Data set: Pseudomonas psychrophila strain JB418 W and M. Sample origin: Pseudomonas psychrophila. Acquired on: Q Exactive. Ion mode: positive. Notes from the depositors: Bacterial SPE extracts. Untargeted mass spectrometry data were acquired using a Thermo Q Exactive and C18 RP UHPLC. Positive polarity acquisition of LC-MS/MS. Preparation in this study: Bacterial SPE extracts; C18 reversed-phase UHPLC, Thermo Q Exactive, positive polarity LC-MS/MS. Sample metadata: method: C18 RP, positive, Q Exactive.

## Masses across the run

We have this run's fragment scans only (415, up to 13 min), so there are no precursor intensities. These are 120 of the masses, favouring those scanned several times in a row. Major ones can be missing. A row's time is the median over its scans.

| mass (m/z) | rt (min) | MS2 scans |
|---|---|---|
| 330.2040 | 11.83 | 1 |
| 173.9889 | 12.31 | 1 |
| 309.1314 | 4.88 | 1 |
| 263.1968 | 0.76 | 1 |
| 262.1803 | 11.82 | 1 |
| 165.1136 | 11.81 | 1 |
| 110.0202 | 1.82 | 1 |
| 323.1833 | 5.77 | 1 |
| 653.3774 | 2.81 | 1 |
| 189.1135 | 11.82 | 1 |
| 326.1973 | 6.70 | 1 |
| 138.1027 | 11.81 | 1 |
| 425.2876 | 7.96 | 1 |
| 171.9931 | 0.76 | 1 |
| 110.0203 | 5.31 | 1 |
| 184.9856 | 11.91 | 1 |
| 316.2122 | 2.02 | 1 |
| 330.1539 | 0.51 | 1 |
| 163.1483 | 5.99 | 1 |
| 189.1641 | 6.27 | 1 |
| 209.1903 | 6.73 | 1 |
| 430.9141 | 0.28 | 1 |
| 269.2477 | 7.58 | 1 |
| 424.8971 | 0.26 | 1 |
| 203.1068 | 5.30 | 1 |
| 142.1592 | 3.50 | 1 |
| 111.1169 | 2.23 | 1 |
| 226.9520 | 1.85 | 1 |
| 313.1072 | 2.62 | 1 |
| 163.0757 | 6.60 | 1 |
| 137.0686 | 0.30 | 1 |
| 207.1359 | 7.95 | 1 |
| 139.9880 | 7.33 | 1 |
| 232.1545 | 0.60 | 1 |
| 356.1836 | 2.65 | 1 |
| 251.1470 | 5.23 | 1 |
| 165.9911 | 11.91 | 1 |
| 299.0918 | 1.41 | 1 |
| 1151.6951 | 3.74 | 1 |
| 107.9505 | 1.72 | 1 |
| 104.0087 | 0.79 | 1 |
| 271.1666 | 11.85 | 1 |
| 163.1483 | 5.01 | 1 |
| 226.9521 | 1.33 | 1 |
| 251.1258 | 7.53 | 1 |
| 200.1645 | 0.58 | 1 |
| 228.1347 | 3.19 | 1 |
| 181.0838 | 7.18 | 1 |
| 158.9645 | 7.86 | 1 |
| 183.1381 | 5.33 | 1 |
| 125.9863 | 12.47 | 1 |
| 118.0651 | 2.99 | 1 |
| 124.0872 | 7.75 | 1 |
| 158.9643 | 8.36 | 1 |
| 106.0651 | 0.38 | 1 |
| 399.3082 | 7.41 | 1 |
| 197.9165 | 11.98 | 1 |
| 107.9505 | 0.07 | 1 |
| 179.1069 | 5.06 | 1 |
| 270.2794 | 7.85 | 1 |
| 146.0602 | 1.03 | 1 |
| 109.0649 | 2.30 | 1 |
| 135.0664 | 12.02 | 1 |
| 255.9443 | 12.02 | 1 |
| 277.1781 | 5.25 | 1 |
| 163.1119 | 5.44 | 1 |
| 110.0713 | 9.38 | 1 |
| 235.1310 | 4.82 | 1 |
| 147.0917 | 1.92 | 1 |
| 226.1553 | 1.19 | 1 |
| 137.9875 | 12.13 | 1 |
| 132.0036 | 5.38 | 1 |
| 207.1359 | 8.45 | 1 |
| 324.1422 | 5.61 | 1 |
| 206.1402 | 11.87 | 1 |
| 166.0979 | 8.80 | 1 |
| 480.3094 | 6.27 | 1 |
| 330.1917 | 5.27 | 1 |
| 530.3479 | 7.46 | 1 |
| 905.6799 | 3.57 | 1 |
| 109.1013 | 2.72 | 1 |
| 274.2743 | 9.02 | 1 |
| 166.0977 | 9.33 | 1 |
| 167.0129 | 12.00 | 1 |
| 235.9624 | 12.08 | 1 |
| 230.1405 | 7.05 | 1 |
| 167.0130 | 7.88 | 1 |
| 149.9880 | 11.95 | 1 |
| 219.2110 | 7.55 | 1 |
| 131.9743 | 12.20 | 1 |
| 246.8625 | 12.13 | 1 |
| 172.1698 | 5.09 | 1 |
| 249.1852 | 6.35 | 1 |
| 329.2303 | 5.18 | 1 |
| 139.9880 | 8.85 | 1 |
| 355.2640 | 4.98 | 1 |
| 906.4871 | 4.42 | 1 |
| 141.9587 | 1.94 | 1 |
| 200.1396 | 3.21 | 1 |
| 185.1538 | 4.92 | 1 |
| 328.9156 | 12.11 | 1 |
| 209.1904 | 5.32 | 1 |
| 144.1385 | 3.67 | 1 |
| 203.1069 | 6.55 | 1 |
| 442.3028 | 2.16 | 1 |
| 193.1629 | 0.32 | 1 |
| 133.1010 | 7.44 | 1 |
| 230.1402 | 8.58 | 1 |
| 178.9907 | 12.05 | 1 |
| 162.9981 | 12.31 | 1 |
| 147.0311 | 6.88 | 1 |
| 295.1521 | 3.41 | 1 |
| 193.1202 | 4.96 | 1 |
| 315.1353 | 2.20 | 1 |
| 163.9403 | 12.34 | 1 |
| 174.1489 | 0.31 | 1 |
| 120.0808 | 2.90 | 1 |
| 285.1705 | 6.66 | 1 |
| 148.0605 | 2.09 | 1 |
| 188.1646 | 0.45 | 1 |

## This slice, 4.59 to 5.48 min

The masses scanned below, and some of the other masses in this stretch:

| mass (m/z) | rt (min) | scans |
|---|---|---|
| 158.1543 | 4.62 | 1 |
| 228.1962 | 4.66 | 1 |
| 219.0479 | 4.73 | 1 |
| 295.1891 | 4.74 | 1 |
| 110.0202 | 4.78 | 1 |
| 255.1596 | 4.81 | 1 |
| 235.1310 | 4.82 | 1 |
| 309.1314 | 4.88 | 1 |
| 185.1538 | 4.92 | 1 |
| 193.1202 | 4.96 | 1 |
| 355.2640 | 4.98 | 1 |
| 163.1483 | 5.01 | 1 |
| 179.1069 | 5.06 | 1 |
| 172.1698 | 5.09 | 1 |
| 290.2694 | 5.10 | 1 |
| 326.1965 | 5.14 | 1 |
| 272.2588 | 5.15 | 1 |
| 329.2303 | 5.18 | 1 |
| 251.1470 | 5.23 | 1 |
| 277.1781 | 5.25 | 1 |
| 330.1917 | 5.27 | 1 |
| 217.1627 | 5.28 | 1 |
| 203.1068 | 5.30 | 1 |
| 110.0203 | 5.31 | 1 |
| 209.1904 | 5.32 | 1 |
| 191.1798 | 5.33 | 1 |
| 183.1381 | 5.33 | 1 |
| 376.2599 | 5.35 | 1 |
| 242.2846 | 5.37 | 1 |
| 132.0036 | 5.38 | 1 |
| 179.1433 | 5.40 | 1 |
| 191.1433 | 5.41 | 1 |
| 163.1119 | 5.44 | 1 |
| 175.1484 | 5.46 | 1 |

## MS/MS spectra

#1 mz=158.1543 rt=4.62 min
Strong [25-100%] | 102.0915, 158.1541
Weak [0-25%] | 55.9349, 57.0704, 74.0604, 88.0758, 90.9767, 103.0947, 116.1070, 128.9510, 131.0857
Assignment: Likely formula C9H19NO ([M+H]+, ion C9H20NO+).
Fragment ions: 57.0704: C4H9+; 88.0758: C4H10NO+ (C5H10 lost); 102.0915: C5H12NO+ (C4H8 lost); 158.1541: C9H20NO+ (precursor)

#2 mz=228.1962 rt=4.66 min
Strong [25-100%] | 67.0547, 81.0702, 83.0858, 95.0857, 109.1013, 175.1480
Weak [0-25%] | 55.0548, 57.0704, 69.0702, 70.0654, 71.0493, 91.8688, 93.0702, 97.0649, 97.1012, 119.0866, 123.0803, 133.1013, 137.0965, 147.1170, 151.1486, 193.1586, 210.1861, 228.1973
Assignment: Composition C13H26NO2+; not identified further.
Fragment ions: 55.0548: C4H7+; 57.0704: C4H9+; 67.0547: C5H7+; 69.0702: C5H9+; 70.0654: C4H8N+; 71.0493: C4H7O+; 81.0702: C6H9+; 83.0858: C6H11+; 93.0702: C7H9+; 95.0857: C7H11+; 97.0649: C6H9O+; 97.1012: C7H13+; 109.1013: C8H13+; 119.0866: C9H11+; 123.0803: C8H11O+; 133.1013: C10H13+; 147.1170: C11H15+; 151.1486: C11H19+ (C2H7NO2 lost); 175.1480: C13H19+ (2 H2O + NH3 lost); 193.1586: C13H21O+ (H2O + NH3 lost); 210.1861: C13H24NO+ (H2O lost); 228.1973: C13H26NO2+ (precursor)

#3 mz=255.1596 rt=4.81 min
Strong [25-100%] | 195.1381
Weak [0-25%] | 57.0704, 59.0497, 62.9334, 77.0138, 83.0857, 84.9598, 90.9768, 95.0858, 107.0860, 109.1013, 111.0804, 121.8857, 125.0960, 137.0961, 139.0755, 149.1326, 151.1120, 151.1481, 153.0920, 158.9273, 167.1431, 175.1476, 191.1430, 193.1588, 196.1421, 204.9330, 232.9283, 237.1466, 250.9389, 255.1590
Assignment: Composition C14H23O4+; not identified further.
Fragment ions: 57.0704: C4H9+; 83.0857: C6H11+; 95.0858: C7H11+; 109.1013: C8H13+; 125.0960: C8H13O+; 137.0961: C9H13O+; 139.0755: C8H11O2+; 149.1326: C11H17+; 151.1481: C11H19+; 167.1431: C11H19O+ (C3H4O3 lost); 191.1430: C13H19O+ (CH2O2 + H2O lost); 193.1588: C13H21O+ (CH2O3 lost); 195.1381: C12H19O2+ (C2H4O2 lost); 255.1590: C14H23O4+ (precursor)

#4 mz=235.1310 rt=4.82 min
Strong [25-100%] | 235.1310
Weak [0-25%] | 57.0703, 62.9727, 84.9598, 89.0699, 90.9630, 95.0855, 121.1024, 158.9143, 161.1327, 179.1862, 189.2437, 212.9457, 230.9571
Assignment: Best ion formula, uncertain: C12H20NaO3+. This ion alone may not settle the call.

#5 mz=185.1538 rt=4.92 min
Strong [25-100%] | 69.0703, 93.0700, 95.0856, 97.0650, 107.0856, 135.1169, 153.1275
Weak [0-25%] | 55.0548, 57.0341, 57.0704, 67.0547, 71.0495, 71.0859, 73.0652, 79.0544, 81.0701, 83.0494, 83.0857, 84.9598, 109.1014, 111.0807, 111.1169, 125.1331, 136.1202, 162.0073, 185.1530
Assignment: Composition C11H21O2+; not identified further.
Fragment ions: 55.0548: C4H7+; 57.0341: C3H5O+; 57.0704: C4H9+; 67.0547: C5H7+; 69.0703: C5H9+; 71.0495: C4H7O+; 71.0859: C5H11+; 79.0544: C6H7+; 81.0701: C6H9+; 83.0494: C5H7O+; 83.0857: C6H11+; 93.0700: C7H9+; 95.0856: C7H11+ (C4H10O2 lost); 97.0650: C6H9O+ (C5H12O lost); 107.0856: C8H11+; 109.1014: C8H13+ (C3H8O2 lost); 111.0807: C7H11O+ (C4H10O lost); 111.1169: C8H15+ (C3H6O2 lost); 135.1169: C10H15+; 153.1275: C10H17O+ (CH4O lost); 185.1530: C11H21O2+ (precursor)

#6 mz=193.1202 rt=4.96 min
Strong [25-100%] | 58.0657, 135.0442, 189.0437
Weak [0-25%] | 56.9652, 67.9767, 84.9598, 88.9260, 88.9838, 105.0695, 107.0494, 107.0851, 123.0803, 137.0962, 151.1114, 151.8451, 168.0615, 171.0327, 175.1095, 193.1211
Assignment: Low-mass fragments fit 137.0962 C9H13O+, 123.0803 C8H11O+, 105.0695 C8H9+, 58.0657 C3H8N+.

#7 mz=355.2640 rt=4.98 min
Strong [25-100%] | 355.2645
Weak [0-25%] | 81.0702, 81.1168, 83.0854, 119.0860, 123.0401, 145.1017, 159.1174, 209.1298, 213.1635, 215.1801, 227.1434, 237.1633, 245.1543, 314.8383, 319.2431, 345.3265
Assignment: Likely formula C24H38O4 ([M+H-2H2O]+, ion C24H35O2+). Likely class: Steroids and steroid derivatives.
Fragment ions: 81.0702: C6H9+; 83.0854: C6H11+; 119.0860: C9H11+; 145.1017: C11H13+; 159.1174: C12H15+; 213.1635: C16H21+; 215.1801: C16H23+; 227.1434: C16H19O+; 237.1633: C18H21+; 245.1543: C16H21O2+; 319.2431: C24H31+ (2 H2O lost); 355.2645: C24H35O2+ (precursor)

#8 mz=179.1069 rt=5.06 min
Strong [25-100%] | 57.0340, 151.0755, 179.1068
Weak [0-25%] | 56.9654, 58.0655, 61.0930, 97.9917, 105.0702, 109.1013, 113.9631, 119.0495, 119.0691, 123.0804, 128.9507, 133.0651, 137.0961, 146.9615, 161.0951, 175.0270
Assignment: Likely formula C11H14O2 ([M+H]+, ion C11H15O2+).
Fragment ions: 57.0340: C3H5O+; 105.0702: C8H9+ (C3H6O2 lost); 109.1013: C8H13+ (C3H2O2 lost); 119.0495: C8H7O+ (C3H8O lost); 123.0804: C8H11O+ (C3H4O lost); 133.0651: C9H9O+ (C2H6O lost); 137.0961: C9H13O+ (C2H2O lost); 151.0755: C9H11O2+ (C2H4 lost); 179.1068: C11H15O2+ (precursor)

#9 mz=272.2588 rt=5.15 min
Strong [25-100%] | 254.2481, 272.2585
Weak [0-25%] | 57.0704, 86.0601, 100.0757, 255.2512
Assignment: Likely formula C16H33NO2 ([M+H]+, ion C16H34NO2+).
Fragment ions: 86.0601: C4H8NO+; 100.0757: C5H10NO+; 254.2481: C16H32NO+ (H2O lost); 272.2585: C16H34NO2+ (precursor)
Candidates for C16H33NO2 [M+H]+, with the chance of each: CCCCCCCCCCCCN1CCOC(O)C1 (in silico), p=0.11; other, p=0.89

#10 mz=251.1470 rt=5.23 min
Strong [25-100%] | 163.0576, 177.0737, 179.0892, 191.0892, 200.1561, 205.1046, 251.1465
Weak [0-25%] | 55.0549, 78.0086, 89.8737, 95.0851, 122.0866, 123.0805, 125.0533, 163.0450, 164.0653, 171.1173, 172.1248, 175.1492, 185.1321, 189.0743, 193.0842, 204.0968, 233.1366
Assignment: Best ion formula, uncertain: C15H23OS+.
Fragment ions: 55.0549: C4H7+; 95.0851: C7H11+; 123.0805: C8H11O+; 163.0576: C10H11S+ (C5H12O lost); 164.0653: C10H12S+•; 171.1173: C13H15+; 175.1492: C13H19+ (C2H4OS lost); 177.0737: C11H13S+ (C4H10O lost); 179.0892: C11H15S+ (C4H8O lost); 185.1321: C14H17+; 189.0743: C12H13S+; 191.0892: C12H15S+ (C3H8O lost); 200.1561: C15H20+•; 204.0968: C13H16S+•; 205.1046: C13H17S+ (C2H6O lost); 233.1366: C15H21S+ (H2O lost); 251.1465: C15H23OS+ (precursor)

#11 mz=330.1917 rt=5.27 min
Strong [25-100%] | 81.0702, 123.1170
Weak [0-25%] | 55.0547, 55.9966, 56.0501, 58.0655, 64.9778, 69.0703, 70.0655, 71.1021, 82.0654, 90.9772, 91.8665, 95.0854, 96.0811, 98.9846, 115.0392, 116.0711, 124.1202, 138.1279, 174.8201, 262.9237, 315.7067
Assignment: Likely formula C16H27NO6 ([M+H]+, ion C16H28NO6+). Likely class: Fatty Acyls.
Fragment ions: 55.0547: C4H7+; 56.0501: C3H6N+; 58.0655: C3H8N+; 69.0703: C5H9+; 70.0655: C4H8N+; 81.0702: C6H9+; 82.0654: C5H8N+; 95.0854: C7H11+; 96.0811: C6H10N+; 115.0392: C5H7O3+; 116.0711: C5H10NO2+; 123.1170: C9H15+; 138.1279: C9H16N+

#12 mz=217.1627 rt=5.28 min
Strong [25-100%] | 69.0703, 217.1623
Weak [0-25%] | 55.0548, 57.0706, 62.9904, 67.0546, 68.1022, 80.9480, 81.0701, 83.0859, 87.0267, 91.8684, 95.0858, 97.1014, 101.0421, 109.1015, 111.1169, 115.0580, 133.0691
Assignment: Likely formula C12H24OS ([M+H]+, ion C12H25OS+).
Fragment ions: 55.0548: C4H7+; 57.0706: C4H9+; 62.9904: CH3OS+; 67.0546: C5H7+; 69.0703: C5H9+; 81.0701: C6H9+; 83.0859: C6H11+; 87.0267: C4H7S+; 95.0858: C7H11+; 97.1014: C7H13+; 101.0421: C5H9S+; 109.1015: C8H13+; 111.1169: C8H15+; 115.0580: C6H11S+; 133.0691: C6H13OS+ (C6H12 lost); 217.1623: C12H25OS+ (precursor)
Candidates for C12H24OS [M+H]+, with the chance of each: CCCCCCCCCCCC=S=O (in silico), p=0.10; other, p=0.90

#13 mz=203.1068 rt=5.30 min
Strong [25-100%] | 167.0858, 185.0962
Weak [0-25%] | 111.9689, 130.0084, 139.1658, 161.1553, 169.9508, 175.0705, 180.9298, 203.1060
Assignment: Composition C13H15O2+; not identified further. A better scan would help confirm this.
Fragment ions: 167.0858: C13H11+ (2 H2O lost); 185.0962: C13H13O+ (H2O lost); 203.1060: C13H15O2+ (precursor)

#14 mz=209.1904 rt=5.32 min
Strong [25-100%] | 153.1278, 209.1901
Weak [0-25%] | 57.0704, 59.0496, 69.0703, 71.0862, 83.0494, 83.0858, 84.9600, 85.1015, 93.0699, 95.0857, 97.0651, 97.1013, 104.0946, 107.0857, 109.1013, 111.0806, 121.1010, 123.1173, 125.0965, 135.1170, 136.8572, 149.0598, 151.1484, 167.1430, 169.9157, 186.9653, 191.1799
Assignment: Composition C14H25O+; not identified further.
Fragment ions: 57.0704: C4H9+; 59.0496: C3H7O+; 69.0703: C5H9+; 71.0862: C5H11+; 83.0494: C5H7O+; 83.0858: C6H11+; 85.1015: C6H13+; 93.0699: C7H9+; 95.0857: C7H11+; 97.0651: C6H9O+; 97.1013: C7H13+; 107.0857: C8H11+; 109.1013: C8H13+; 111.0806: C7H11O+ (C7H14 lost); 121.1010: C9H13+ (C5H12O lost); 123.1173: C9H15+ (C5H10O lost); 125.0965: C8H13O+ (C6H12 lost); 135.1170: C10H15+ (C4H10O lost); 151.1484: C11H19+ (C3H6O lost); 153.1278: C10H17O+ (C4H8 lost); 167.1430: C11H19O+ (C3H6 lost); 191.1799: C14H23+ (H2O lost); 209.1901: C14H25O+ (precursor)

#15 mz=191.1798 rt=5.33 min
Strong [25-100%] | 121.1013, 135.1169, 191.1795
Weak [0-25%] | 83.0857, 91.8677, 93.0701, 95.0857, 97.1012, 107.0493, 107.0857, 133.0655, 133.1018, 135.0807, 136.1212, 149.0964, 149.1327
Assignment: Composition C14H23+; not identified further.
Fragment ions: 83.0857: C6H11+; 93.0701: C7H9+ (C7H14 lost); 95.0857: C7H11+ (C7H12 lost); 97.1012: C7H13+ (C7H10 lost); 107.0857: C8H11+ (C6H12 lost); 121.1013: C9H13+ (C5H10 lost); 133.1018: C10H13+ (C4H10 lost); 135.1169: C10H15+ (C4H8 lost); 149.1327: C11H17+ (C3H6 lost); 191.1795: C14H23+ (precursor)

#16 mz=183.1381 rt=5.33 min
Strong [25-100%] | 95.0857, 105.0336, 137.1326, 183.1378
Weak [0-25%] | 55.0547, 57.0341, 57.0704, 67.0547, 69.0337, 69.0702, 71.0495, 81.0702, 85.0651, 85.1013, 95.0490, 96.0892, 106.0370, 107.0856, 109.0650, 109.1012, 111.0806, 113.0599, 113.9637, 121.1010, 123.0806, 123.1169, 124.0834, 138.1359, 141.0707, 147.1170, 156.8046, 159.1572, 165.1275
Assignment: Best ion formula, uncertain: C11H19O2+. The call may need more than this one scan.
Fragment ions: 55.0547: C4H7+; 57.0341: C3H5O+; 57.0704: C4H9+; 67.0547: C5H7+; 69.0337: C4H5O+; 69.0702: C5H9+; 71.0495: C4H7O+; 81.0702: C6H9+; 85.0651: C5H9O+ (C6H10O lost); 95.0490: C6H7O+ (C5H12O lost); 95.0857: C7H11+ (C4H8O2 lost); 107.0856: C8H11+ (C3H8O2 lost); 109.0650: C7H9O+ (C4H10O lost); 109.1012: C8H13+ (C3H6O2 lost); 113.0599: C6H9O2+ (C5H10 lost); 123.0806: C8H11O+ (C3H8O lost); 123.1169: C9H15+ (C2H4O2 lost); 137.1326: C10H17+ (CH2O2 lost); 165.1275: C11H17O+ (H2O lost); 183.1378: C11H19O2+ (precursor)

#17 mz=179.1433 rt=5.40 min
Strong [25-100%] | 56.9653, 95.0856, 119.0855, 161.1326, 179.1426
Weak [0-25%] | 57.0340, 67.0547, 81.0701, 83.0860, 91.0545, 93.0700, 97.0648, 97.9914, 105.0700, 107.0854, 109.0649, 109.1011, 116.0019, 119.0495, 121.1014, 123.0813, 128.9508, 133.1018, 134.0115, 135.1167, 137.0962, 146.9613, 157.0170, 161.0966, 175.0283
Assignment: Composition C12H19O+; not identified further.
Fragment ions: 57.0340: C3H5O+; 67.0547: C5H7+; 81.0701: C6H9+ (C6H10O lost); 83.0860: C6H11+ (C6H8O lost); 91.0545: C7H7+ (C5H12O lost); 93.0700: C7H9+ (C5H10O lost); 95.0856: C7H11+ (C5H8O lost); 97.0648: C6H9O+ (C6H10 lost); 105.0700: C8H9+ (C4H10O lost); 107.0854: C8H11+ (C4H8O lost); 109.0649: C7H9O+ (C5H10 lost); 109.1011: C8H13+ (C4H6O lost); 119.0855: C9H11+ (C3H8O lost); 121.1014: C9H13+ (C3H6O lost); 123.0813: C8H11O+ (C4H8 lost); 133.1018: C10H13+ (C2H6O lost); 135.1167: C10H15+ (C2H4O lost); 137.0962: C9H13O+ (C3H6 lost); 161.1326: C12H17+ (H2O lost); 179.1426: C12H19O+ (precursor)

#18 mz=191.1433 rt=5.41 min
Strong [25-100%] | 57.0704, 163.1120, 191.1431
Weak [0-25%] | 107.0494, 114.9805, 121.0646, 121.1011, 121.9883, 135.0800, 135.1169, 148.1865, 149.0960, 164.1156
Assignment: Composition C13H19O+; not identified further.
Fragment ions: 57.0704: C4H9+; 107.0494: C7H7O+ (C6H12 lost); 121.1011: C9H13+ (C4H6O lost); 135.0800: C9H11O+ (C4H8 lost); 135.1169: C10H15+ (C3H4O lost); 149.0960: C10H13O+ (C3H6 lost); 163.1120: C11H15O+ (C2H4 lost); 191.1431: C13H19O+ (precursor)

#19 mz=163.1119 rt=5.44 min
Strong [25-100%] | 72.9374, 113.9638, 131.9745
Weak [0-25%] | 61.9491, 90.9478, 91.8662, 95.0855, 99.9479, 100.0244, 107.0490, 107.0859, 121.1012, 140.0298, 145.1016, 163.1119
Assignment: Best ion formula, uncertain: C11H15O+. Some main peaks are unassigned, so the spectrum may be mixed.

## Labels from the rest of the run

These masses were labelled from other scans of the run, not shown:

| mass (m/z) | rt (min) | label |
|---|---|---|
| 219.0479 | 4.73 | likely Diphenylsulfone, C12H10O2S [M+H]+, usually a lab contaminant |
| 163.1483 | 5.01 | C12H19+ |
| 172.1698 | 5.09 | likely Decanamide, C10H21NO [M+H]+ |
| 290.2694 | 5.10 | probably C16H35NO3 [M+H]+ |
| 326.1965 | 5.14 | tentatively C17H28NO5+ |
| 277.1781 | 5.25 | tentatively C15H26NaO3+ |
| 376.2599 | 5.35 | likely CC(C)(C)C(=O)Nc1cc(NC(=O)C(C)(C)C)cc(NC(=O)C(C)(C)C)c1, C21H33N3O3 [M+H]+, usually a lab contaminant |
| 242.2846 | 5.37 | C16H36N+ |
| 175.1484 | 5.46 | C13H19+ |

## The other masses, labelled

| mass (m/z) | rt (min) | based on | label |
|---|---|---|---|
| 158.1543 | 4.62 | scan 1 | probably C9H19NO [M+H]+ |
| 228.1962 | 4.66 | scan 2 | C13H26NO2+ |
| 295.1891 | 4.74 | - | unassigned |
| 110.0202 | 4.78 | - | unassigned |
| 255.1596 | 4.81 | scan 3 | C14H23O4+ |
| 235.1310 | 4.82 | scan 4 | tentatively C12H20NaO3+ |
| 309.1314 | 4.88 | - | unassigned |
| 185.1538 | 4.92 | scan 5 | C11H21O2+ |
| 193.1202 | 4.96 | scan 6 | unassigned |
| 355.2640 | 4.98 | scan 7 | probably C24H38O4 [M+H-2H2O]+ |
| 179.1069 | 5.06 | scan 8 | probably C11H14O2 [M+H]+ |
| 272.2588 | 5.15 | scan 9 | probably C16H33NO2 [M+H]+ |
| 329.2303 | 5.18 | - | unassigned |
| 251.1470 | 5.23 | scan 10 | tentatively C15H23OS+ |
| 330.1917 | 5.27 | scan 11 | probably C16H27NO6 [M+H]+ |
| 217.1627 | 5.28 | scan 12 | probably C12H24OS [M+H]+ |
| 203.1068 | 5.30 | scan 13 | probably C13H15O2+ |
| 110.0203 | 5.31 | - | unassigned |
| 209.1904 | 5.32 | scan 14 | C14H25O+ |
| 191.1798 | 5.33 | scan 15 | C14H23+ |
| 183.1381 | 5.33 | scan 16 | tentatively C11H19O2+ |
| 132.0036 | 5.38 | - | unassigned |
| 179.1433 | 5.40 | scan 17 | C12H19O+ |
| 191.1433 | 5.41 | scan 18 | C13H19O+ |
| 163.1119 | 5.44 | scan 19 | tentatively C11H15O+ (the spectrum may be mixed) |